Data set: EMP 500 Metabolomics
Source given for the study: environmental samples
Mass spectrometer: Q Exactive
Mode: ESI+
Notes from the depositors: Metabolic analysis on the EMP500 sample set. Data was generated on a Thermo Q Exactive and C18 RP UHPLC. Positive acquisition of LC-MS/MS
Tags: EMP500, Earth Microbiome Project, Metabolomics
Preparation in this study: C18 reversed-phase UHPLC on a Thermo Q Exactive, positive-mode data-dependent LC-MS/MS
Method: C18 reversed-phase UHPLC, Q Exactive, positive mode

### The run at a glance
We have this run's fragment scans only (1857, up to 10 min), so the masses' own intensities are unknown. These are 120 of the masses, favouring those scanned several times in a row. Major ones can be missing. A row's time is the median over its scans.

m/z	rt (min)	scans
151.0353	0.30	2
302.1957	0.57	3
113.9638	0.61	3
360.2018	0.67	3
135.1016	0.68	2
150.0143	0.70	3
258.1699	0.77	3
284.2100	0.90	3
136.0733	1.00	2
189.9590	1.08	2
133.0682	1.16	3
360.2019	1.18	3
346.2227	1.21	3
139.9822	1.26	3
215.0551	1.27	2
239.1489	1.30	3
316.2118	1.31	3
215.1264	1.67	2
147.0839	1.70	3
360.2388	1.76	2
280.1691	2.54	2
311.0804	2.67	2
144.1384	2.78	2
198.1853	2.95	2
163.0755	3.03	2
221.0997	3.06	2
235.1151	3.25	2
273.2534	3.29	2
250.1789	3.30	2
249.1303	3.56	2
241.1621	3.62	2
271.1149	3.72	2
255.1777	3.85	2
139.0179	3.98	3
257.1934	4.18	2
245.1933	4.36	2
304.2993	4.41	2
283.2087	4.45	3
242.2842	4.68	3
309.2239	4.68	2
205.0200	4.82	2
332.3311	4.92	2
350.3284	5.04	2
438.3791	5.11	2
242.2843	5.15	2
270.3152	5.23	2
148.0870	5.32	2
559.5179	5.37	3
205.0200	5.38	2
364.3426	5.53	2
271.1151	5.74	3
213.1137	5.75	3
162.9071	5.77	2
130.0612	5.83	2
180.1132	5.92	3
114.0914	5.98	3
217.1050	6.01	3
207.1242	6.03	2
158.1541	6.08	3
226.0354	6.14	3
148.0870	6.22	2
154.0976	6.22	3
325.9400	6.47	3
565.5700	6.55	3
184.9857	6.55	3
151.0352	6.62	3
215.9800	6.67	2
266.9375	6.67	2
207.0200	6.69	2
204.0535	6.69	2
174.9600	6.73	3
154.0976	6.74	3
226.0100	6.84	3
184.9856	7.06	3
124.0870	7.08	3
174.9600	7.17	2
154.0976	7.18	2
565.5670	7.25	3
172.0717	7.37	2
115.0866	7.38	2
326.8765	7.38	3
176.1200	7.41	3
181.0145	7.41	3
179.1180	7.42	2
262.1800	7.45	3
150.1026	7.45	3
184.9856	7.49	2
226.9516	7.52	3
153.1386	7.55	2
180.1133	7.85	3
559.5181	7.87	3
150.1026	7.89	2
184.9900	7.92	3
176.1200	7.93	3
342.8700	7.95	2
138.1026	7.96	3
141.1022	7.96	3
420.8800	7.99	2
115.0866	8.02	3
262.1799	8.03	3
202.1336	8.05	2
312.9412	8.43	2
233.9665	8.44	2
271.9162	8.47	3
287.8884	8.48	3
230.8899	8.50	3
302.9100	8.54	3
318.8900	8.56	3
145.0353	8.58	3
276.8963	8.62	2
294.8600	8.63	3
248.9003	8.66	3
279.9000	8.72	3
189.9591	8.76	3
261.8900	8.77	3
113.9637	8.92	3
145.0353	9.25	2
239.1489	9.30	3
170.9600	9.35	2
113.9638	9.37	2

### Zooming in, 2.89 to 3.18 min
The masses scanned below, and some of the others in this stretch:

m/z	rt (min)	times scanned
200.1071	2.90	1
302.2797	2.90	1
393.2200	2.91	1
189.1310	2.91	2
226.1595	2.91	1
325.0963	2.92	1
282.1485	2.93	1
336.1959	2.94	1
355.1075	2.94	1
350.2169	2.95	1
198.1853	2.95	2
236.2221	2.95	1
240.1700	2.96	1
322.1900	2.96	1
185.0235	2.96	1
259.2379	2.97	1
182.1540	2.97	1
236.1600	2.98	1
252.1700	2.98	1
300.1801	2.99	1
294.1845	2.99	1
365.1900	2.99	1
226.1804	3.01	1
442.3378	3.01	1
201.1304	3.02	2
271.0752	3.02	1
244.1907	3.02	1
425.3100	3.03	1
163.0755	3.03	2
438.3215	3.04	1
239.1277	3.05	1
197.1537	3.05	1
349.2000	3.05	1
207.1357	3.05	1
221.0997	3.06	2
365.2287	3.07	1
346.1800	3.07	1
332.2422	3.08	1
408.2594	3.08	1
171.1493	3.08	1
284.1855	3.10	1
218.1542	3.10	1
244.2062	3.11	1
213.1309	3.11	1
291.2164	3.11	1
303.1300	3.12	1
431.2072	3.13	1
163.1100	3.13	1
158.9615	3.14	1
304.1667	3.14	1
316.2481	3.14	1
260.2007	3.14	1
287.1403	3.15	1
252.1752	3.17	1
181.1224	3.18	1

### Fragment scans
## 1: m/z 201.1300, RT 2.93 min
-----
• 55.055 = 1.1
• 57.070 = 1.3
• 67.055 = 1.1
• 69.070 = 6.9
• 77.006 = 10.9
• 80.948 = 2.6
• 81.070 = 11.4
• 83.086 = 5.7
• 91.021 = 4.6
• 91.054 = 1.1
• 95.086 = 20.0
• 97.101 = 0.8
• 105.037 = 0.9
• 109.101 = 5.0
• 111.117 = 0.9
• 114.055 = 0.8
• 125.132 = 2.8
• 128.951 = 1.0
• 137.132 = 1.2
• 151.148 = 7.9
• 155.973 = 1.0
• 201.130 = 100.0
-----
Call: Ion formula C11H21OS+; adduct and structure open. Confidence 0.99.
Peak formulas, by exact mass: 55.055 C4H7+ | 57.070 C4H9+ | 67.055 C5H7+ | 69.070 C5H9+ | 77.006 C2H5OS+ | 81.070 C6H9+ | 83.086 C6H11+ | 91.021 C3H7OS+ | 91.054 C7H7+ | 95.086 C7H11+ | 97.101 C7H13+ | 105.037 C4H9OS+ (C7H12 lost) | 109.101 C8H13+ (C3H8OS lost) | 111.117 C8H15+ (C3H6OS lost) | 125.132 C9H17+ (C2H4OS lost) | 137.132 C10H17+ (CH4OS lost) | 151.148 C11H19+ (H2OS lost) | 201.130 C11H21OS+ precursor

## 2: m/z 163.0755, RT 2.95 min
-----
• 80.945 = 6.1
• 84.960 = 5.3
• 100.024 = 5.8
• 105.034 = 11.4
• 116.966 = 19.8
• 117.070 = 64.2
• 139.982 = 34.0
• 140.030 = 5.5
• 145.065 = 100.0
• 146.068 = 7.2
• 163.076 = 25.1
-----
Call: C10H11O2+; most likely C10H10O2 as [M+H]+. No structure assigned. Confidence 0.95.
Peak formulas, by exact mass: 105.034 C7H5O+ (C3H6O lost) | 117.070 C9H9+ (CH2O2 lost) | 145.065 C10H9O+ (H2O lost) | 163.076 C10H11O2+ precursor

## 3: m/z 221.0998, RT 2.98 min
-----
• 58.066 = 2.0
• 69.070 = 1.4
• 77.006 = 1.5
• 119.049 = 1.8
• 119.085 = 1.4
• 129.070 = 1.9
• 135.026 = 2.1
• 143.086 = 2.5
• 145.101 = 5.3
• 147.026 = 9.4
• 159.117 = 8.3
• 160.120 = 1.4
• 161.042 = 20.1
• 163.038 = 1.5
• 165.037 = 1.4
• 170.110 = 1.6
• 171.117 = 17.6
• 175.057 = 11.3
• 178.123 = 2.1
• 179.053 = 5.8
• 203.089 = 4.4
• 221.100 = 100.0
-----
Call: Ion formula C13H17OS+; adduct and structure open. Confidence 1.00.
Peak formulas, by exact mass: 69.070 C5H9+ | 77.006 C2H5OS+ | 119.049 C8H7O+ | 119.085 C9H11+ | 129.070 C10H9+ (C3H8OS lost) | 135.026 C8H7S+ (C5H10O lost) | 143.086 C11H11+ (C2H6OS lost) | 145.101 C11H13+ (C2H4OS lost) | 147.026 C9H7S+ (C4H10O lost) | 159.117 C12H15+ (CH2OS lost) | 161.042 C10H9S+ (C3H8O lost) | 165.037 C9H9OS+ (C4H8 lost) | 171.117 C13H15+ (H2OS lost) | 175.057 C11H11S+ (C2H6O lost) | 179.053 C10H11OS+ (C3H6 lost) | 203.089 C13H15S+ (H2O lost) | 221.100 C13H17OS+ precursor

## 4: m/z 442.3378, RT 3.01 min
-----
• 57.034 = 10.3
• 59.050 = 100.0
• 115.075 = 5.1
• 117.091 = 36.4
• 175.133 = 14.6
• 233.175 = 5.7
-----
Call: [M+NH4]+ of C21H44O8, probably PPG (7), CC(O)COC(C)COC(C)COC(C)COC(C)COC(C)COC(C)CO. Confidence 0.86.
Peak formulas, by exact mass: 57.034 C3H5O+ | 59.050 C3H7O+ | 115.075 C6H11O2+ | 117.091 C6H13O2+ | 175.133 C9H19O3+ | 233.175 C12H25O4+
Possible structures for C21H44O8 [M+NH4]+ (probability): PPG (7), CC(O)COC(C)COC(C)COC(C)COC(C)COC(C)COC(C)CO (0.86) | CC(O)COCC(C)OCC(C)OCC(C)OCC(C)OCC(C)OCC(C)O (0.03) | not listed (0.11)

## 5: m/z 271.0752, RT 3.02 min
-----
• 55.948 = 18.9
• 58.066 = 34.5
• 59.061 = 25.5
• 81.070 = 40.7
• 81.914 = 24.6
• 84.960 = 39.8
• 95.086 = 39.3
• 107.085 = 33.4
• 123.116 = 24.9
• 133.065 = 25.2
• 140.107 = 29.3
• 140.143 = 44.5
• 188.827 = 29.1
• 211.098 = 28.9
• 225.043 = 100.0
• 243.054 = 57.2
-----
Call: Likely siloxane background ion. This scan alone may not settle the call. Confidence 0.93.

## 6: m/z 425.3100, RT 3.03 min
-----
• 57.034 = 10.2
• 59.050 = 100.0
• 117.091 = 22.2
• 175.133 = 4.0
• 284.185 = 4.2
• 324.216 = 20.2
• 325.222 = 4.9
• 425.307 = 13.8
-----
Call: Comes out with scan 4, and the two masses fit one molecule, C21H44O8, as [M+NH4]+ there and [M+H]+ here. C21H44O8, seen as [M+H]+; assigned to PPG (7), CC(O)COC(C)COC(C)COC(C)COC(C)COC(C)COC(C)CO. Confidence 0.94.
Peak formulas, by exact mass: 57.034 C3H5O+ | 59.050 C3H7O+ | 117.091 C6H13O2+ | 175.133 C9H19O3+ | 425.307 C21H45O8+ precursor
Possible structures for C21H44O8 [M+H]+ (probability): PPG (7), CC(O)COC(C)COC(C)COC(C)COC(C)COC(C)COC(C)CO (0.94) | not listed (0.06)

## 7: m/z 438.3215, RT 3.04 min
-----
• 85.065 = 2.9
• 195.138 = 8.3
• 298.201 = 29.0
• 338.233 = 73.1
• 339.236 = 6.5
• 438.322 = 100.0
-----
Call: Best ion formula, uncertain: C25H44NO5+. This scan alone may not settle the call. Confidence 0.80.
Peak formulas, by exact mass: 85.065 C5H9O+ | 195.138 C12H19O2+ | 298.201 C16H28NO4+ | 338.233 C19H32NO4+ | 438.322 C25H44NO5+ precursor

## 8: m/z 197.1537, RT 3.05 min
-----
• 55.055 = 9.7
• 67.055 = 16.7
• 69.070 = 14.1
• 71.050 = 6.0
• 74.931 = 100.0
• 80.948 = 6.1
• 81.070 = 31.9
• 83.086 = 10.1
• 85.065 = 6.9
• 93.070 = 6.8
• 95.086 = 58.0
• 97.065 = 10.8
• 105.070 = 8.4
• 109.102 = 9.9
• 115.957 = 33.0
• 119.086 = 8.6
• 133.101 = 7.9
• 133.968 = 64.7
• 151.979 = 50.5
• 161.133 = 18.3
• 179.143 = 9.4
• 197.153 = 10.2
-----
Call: Ion formula C12H21O2+; adduct and structure open. Some main peaks are unassigned, so the spectrum may be mixed.

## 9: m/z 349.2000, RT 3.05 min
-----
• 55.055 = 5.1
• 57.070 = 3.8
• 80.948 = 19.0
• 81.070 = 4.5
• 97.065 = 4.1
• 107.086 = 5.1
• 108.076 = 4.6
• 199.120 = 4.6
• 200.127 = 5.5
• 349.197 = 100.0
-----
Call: By mass alone: 107.086 C8H11+, 81.070 C6H9+, 57.070 C4H9+, 55.055 C4H7+.

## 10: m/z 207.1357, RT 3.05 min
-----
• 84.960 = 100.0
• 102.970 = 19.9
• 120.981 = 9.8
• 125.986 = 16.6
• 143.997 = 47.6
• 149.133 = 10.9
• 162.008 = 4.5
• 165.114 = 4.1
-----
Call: Ion formula C11H20NaO2+; adduct and structure open. This ion alone may not settle the call. Some main peaks are unassigned, so the spectrum may be mixed.

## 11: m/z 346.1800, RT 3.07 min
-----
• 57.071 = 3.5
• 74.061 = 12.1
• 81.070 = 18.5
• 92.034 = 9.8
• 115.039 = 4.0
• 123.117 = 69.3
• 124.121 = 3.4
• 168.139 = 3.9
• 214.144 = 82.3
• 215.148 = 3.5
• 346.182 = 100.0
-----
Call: By mass alone: 123.117 C9H15+, 81.070 C6H9+, 74.061 C3H8NO+. Ranked ion formulas (unconfirmed): C15H28N3O4S+, score 0.21.

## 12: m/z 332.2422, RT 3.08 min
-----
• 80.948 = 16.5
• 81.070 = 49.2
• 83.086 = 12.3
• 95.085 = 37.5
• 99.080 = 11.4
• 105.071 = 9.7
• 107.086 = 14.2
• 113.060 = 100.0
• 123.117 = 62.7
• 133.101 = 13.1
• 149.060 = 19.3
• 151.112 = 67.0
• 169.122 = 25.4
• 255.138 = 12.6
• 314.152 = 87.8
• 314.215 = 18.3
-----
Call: Best ion formula, uncertain: C17H34NO5+. This scan alone may not settle the call. Confidence 0.75.
Peak formulas, by exact mass: 81.070 C6H9+ | 83.086 C6H11+ | 95.085 C7H11+ | 99.080 C6H11O+ | 105.071 C8H9+ | 107.086 C8H11+ | 113.060 C6H9O2+ | 123.117 C9H15+ | 133.101 C10H13+ | 149.060 C9H9O2+ | 151.112 C10H15O+ | 169.122 C10H17O2+

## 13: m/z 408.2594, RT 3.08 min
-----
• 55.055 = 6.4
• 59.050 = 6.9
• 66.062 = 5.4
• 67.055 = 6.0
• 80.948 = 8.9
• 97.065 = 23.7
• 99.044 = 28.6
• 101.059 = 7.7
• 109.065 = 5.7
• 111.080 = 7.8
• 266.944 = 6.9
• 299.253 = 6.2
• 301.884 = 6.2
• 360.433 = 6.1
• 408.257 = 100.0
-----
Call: Best ion formula, uncertain: C19H38NO8+.
Peak formulas, by exact mass: 55.055 C4H7+ | 59.050 C3H7O+ | 67.055 C5H7+ | 97.065 C6H9O+ | 99.044 C5H7O2+ | 101.059 C5H9O2+ | 109.065 C7H9O+ | 111.080 C7H11O+ | 408.257 C19H38NO8+ precursor

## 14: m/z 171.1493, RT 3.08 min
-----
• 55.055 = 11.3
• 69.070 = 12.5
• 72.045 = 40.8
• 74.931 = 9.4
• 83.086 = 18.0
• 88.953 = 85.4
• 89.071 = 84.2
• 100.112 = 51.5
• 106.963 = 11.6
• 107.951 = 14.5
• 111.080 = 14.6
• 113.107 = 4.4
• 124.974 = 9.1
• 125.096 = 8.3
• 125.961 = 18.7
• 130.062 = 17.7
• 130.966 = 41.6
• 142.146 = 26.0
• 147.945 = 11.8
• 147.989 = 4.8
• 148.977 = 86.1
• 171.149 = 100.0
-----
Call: C9H19N2O+; most likely C9H18N2O as [M+H]+. No structure assigned.

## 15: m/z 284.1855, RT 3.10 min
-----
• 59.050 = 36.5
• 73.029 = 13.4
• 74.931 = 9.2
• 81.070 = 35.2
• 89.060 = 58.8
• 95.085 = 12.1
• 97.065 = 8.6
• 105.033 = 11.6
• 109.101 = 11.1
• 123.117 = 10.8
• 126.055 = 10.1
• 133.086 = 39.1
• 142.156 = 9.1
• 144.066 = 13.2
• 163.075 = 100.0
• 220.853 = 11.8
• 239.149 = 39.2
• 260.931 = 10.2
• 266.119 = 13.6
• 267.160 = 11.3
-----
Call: C15H26NO4+; most likely C15H22O4 as [M+NH4]+. No structure assigned. This scan alone may not settle the call. Confidence 0.89.
Peak formulas, by exact mass: 59.050 C3H7O+ | 73.029 C3H5O2+ | 81.070 C6H9+ | 95.085 C7H11+ | 97.065 C6H9O+ | 105.033 C7H5O+ | 109.101 C8H13+ | 123.117 C9H15+ | 267.160 C15H23O4+ (NH3 lost)

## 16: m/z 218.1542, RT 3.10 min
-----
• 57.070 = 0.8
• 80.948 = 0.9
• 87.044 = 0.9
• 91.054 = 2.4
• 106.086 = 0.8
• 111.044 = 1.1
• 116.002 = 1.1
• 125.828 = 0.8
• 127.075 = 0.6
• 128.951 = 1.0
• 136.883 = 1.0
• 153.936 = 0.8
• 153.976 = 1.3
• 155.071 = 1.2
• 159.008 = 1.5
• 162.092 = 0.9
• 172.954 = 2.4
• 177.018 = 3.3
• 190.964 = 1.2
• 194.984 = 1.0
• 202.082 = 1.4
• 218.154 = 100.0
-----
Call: Best ion formula, uncertain: C14H20NO+. This scan alone may not settle the call.

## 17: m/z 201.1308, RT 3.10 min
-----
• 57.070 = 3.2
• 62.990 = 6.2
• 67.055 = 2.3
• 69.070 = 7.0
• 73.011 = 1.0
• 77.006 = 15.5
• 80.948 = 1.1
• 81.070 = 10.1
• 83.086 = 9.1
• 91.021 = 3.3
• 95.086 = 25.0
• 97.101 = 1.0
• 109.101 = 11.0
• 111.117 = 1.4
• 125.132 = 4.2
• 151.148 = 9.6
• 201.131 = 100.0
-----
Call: Ion formula C11H21OS+; adduct and structure open. Confidence 0.99.
Peak formulas, by exact mass: 57.070 C4H9+ | 62.990 CH3OS+ | 67.055 C5H7+ | 69.070 C5H9+ | 73.011 C3H5S+ | 77.006 C2H5OS+ | 81.070 C6H9+ | 83.086 C6H11+ | 91.021 C3H7OS+ | 95.086 C7H11+ | 97.101 C7H13+ | 109.101 C8H13+ (C3H8OS lost) | 111.117 C8H15+ (C3H6OS lost) | 125.132 C9H17+ (C2H4OS lost) | 151.148 C11H19+ (H2OS lost) | 201.131 C11H21OS+ precursor

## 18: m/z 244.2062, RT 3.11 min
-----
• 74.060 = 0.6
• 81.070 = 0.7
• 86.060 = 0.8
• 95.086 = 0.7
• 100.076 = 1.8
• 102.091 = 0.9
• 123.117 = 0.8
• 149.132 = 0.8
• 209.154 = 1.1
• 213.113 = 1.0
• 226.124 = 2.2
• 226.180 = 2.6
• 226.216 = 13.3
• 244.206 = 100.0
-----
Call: By mass alone: 149.132 C11H17+, 123.117 C9H15+, 95.086 C7H11+.

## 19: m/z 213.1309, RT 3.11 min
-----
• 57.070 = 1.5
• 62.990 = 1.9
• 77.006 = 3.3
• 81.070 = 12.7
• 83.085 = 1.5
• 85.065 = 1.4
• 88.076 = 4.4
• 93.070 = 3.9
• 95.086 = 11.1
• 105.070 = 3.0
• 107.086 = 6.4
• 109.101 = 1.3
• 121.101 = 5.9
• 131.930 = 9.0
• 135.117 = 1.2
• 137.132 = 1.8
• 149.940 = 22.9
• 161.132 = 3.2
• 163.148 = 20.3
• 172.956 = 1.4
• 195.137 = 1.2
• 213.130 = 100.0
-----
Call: C12H21OS+; most likely C12H20OS as [M+H]+. No structure assigned. This scan alone may not settle the call. Confidence 0.71.
Peak formulas, by exact mass: 57.070 C4H9+ | 62.990 CH3OS+ | 77.006 C2H5OS+ | 81.070 C6H9+ | 83.085 C6H11+ | 85.065 C5H9O+ | 93.070 C7H9+ | 95.086 C7H11+ | 105.070 C8H9+ | 107.086 C8H11+ | 109.101 C8H13+ | 121.101 C9H13+ (C3H8OS lost) | 135.117 C10H15+ (C2H6OS lost) | 137.132 C10H17+ (C2H4OS lost) | 161.132 C12H17+ | 163.148 C12H19+ (H2OS lost) | 213.130 C12H21OS+ precursor

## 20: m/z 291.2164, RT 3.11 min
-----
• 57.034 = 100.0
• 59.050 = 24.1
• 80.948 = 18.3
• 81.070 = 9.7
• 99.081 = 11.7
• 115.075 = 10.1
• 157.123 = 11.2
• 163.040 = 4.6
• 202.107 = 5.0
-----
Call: C15H31O5+; most likely C15H30O5 as [M+H]+. No structure assigned. Confidence 0.86.
Peak formulas, by exact mass: 57.034 C3H5O+ | 59.050 C3H7O+ | 81.070 C6H9+ | 99.081 C6H11O+ | 115.075 C6H11O2+ | 157.123 C9H17O2+
Possible structures (probability): C=CCOCC(C)OCC(C)OCC(C)OCC(C)O as [M+H]+ (0.34) | 2-[2-[2-(2-prop-2-enoxypropoxy)propoxy]propoxy]propan-1-ol, C=CCOC(C)COC(C)COC(C)COC(C)CO as [M+H]+ (0.12) | PPG (5), CC(O)COC(C)COC(C)COC(C)COC(C)CO as [M+H-H2O]+ (0.07) | not listed (0.47)

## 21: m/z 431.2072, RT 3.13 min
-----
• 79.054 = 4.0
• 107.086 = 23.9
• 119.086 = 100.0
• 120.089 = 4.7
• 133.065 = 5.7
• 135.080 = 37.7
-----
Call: Ion formula C24H31O7+; adduct and structure open. Confidence 0.98.
Peak formulas, by exact mass: 79.054 C6H7+ | 107.086 C8H11+ | 119.086 C9H11+ | 133.065 C9H9O+ | 135.080 C9H11O+

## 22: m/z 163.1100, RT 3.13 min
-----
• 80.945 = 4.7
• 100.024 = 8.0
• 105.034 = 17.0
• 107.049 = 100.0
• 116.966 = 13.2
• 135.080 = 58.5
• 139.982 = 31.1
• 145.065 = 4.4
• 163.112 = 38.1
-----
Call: C11H15O+; most likely C11H14O as [M+H]+. No structure assigned. Confidence 0.88.
Peak formulas, by exact mass: 105.034 C7H5O+ (C4H10 lost) | 107.049 C7H7O+ (C4H8 lost) | 135.080 C9H11O+ (C2H4 lost) | 163.112 C11H15O+ precursor

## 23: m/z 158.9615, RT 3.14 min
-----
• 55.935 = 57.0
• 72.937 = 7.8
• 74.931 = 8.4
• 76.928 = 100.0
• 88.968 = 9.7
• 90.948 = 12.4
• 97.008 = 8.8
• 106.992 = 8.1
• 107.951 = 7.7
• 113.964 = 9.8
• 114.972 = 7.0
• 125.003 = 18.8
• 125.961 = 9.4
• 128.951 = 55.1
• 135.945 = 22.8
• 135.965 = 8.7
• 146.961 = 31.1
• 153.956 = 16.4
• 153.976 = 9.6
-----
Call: Likely salt cluster ion. Confidence 0.80.

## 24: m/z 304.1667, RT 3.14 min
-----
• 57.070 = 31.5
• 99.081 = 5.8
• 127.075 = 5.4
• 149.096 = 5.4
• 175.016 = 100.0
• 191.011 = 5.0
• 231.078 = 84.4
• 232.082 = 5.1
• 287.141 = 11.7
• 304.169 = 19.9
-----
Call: C14H27NO4P+; most likely C14H23O4P as [M+NH4]+. No structure assigned. Confidence 0.95.
Peak formulas, by exact mass: 57.070 C4H9+ | 99.081 C6H11O+ | 149.096 C10H13O+ | 175.016 C6H8O4P+ | 231.078 C10H16O4P+ (C4H11N lost) | 287.141 C14H24O4P+ (NH3 lost) | 304.169 C14H27NO4P+ precursor
Possible structures for C14H23O4P [M+NH4]+ (probability): dibutyl phenyl phosphate, CCCCOP(=O)(OCCCC)Oc1ccccc1 (0.10) | (2,4-ditert-butylphenyl) dihydrogen phosphate, CC(C)(C)c1ccc(OP(=O)(O)O)c(C(C)(C)C)c1 (0.09) | (3,5-ditert-butylphenyl) dihydrogen phosphate, CC(C)(C)c1cc(OP(=O)(O)O)cc(C(C)(C)C)c1 (0.05) | not listed (0.76)

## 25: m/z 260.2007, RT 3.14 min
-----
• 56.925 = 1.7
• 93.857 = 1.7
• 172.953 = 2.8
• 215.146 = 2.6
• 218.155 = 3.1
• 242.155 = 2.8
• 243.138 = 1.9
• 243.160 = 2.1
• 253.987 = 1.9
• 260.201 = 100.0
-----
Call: Best ion formula, uncertain: C17H26NO+.

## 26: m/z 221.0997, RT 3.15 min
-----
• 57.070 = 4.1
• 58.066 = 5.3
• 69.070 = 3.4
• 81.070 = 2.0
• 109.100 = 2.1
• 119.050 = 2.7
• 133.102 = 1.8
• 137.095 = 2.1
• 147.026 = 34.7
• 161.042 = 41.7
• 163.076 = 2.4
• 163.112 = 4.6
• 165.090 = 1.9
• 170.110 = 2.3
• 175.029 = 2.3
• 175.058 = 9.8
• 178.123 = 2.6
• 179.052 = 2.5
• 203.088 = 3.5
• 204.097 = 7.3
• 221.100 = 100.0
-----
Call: Ion formula C13H17OS+; adduct and structure open. Confidence 1.00.
Peak formulas, by exact mass: 57.070 C4H9+ | 69.070 C5H9+ | 81.070 C6H9+ | 119.050 C8H7O+ | 133.102 C10H13+ (C3H4OS lost) | 147.026 C9H7S+ (C4H10O lost) | 161.042 C10H9S+ (C3H8O lost) | 163.112 C11H15O+ (C2H2S lost) | 175.058 C11H11S+ (C2H6O lost) | 179.052 C10H11OS+ (C3H6 lost) | 204.097 C13H16S+• | 221.100 C13H17OS+ precursor

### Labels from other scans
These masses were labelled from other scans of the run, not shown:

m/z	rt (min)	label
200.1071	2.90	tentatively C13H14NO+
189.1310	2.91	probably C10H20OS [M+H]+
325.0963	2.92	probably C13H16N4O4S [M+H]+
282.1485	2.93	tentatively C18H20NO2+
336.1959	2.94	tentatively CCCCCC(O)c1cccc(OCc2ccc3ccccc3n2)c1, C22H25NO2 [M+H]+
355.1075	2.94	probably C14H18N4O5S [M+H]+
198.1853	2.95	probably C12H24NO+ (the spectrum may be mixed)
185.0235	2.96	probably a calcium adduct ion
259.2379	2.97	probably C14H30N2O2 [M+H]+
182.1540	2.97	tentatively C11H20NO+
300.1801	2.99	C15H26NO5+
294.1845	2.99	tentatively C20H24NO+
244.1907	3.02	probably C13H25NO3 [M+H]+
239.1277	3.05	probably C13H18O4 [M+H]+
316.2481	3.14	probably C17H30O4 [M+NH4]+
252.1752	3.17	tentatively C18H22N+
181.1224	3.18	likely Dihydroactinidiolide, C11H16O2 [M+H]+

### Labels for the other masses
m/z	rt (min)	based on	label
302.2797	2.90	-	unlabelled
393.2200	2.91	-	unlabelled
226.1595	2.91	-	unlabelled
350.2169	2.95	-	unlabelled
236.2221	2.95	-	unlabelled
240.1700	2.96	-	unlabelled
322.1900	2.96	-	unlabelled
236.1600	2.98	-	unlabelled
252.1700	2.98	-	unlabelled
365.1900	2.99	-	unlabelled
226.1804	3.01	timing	probably [M+H-H2O]+ of the molecule that gives 244.1907 (C13H25NO3)
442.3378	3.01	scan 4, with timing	probably [M+NH4]+ of the molecule that gives 425.3100 (PPG (7)), usually a lab contaminant
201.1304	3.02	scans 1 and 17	C11H21OS+
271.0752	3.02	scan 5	probably a siloxane background ion
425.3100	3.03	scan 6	PPG (7), C21H44O8 [M+H]+, usually a lab contaminant
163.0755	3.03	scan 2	probably C10H10O2 [M+H]+
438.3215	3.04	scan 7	tentatively C25H44NO5+
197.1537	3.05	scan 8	probably C12H21O2+ (the spectrum may be mixed)
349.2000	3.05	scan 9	unlabelled
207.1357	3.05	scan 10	probably C11H20NaO2+ (the spectrum may be mixed)
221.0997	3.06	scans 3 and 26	C13H17OS+
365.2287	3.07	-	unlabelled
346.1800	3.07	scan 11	unlabelled
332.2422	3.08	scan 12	tentatively C17H34NO5+
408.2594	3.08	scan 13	tentatively C19H38NO8+
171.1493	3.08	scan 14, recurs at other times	probably C9H18N2O [M+H]+ (perhaps background, or a peak's tail)
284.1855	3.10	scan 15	probably C15H22O4 [M+NH4]+
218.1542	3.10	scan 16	tentatively C14H20NO+
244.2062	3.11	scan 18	unlabelled
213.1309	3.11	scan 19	probably C12H20OS [M+H]+
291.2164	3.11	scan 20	probably C15H30O5 [M+H]+
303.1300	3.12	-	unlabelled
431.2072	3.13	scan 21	C24H31O7+
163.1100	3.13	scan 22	probably C11H14O [M+H]+
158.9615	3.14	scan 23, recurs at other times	probably a salt cluster ion (perhaps background, or a peak's tail)
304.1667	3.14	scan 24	probably C14H23O4P [M+NH4]+
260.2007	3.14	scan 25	tentatively C17H26NO+
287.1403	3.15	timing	probably [M+H]+ of the molecule that gives 304.1667 (C14H23O4P)

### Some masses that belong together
- At 3.02 min, 2 masses probably come from one molecule, C13H25NO3: 244.1907 [M+H]+ and 226.1804 [M+H-H2O]+.
- At 3.03 min, 2 masses probably come from one molecule, PPG (7) (C21H44O8), usually a lab contaminant: 425.3100 [M+H]+ and 442.3378 [M+NH4]+.
- At 3.14 min, 2 masses probably come from one molecule, C14H23O4P: 304.1667 [M+NH4]+ and 287.1403 [M+H]+.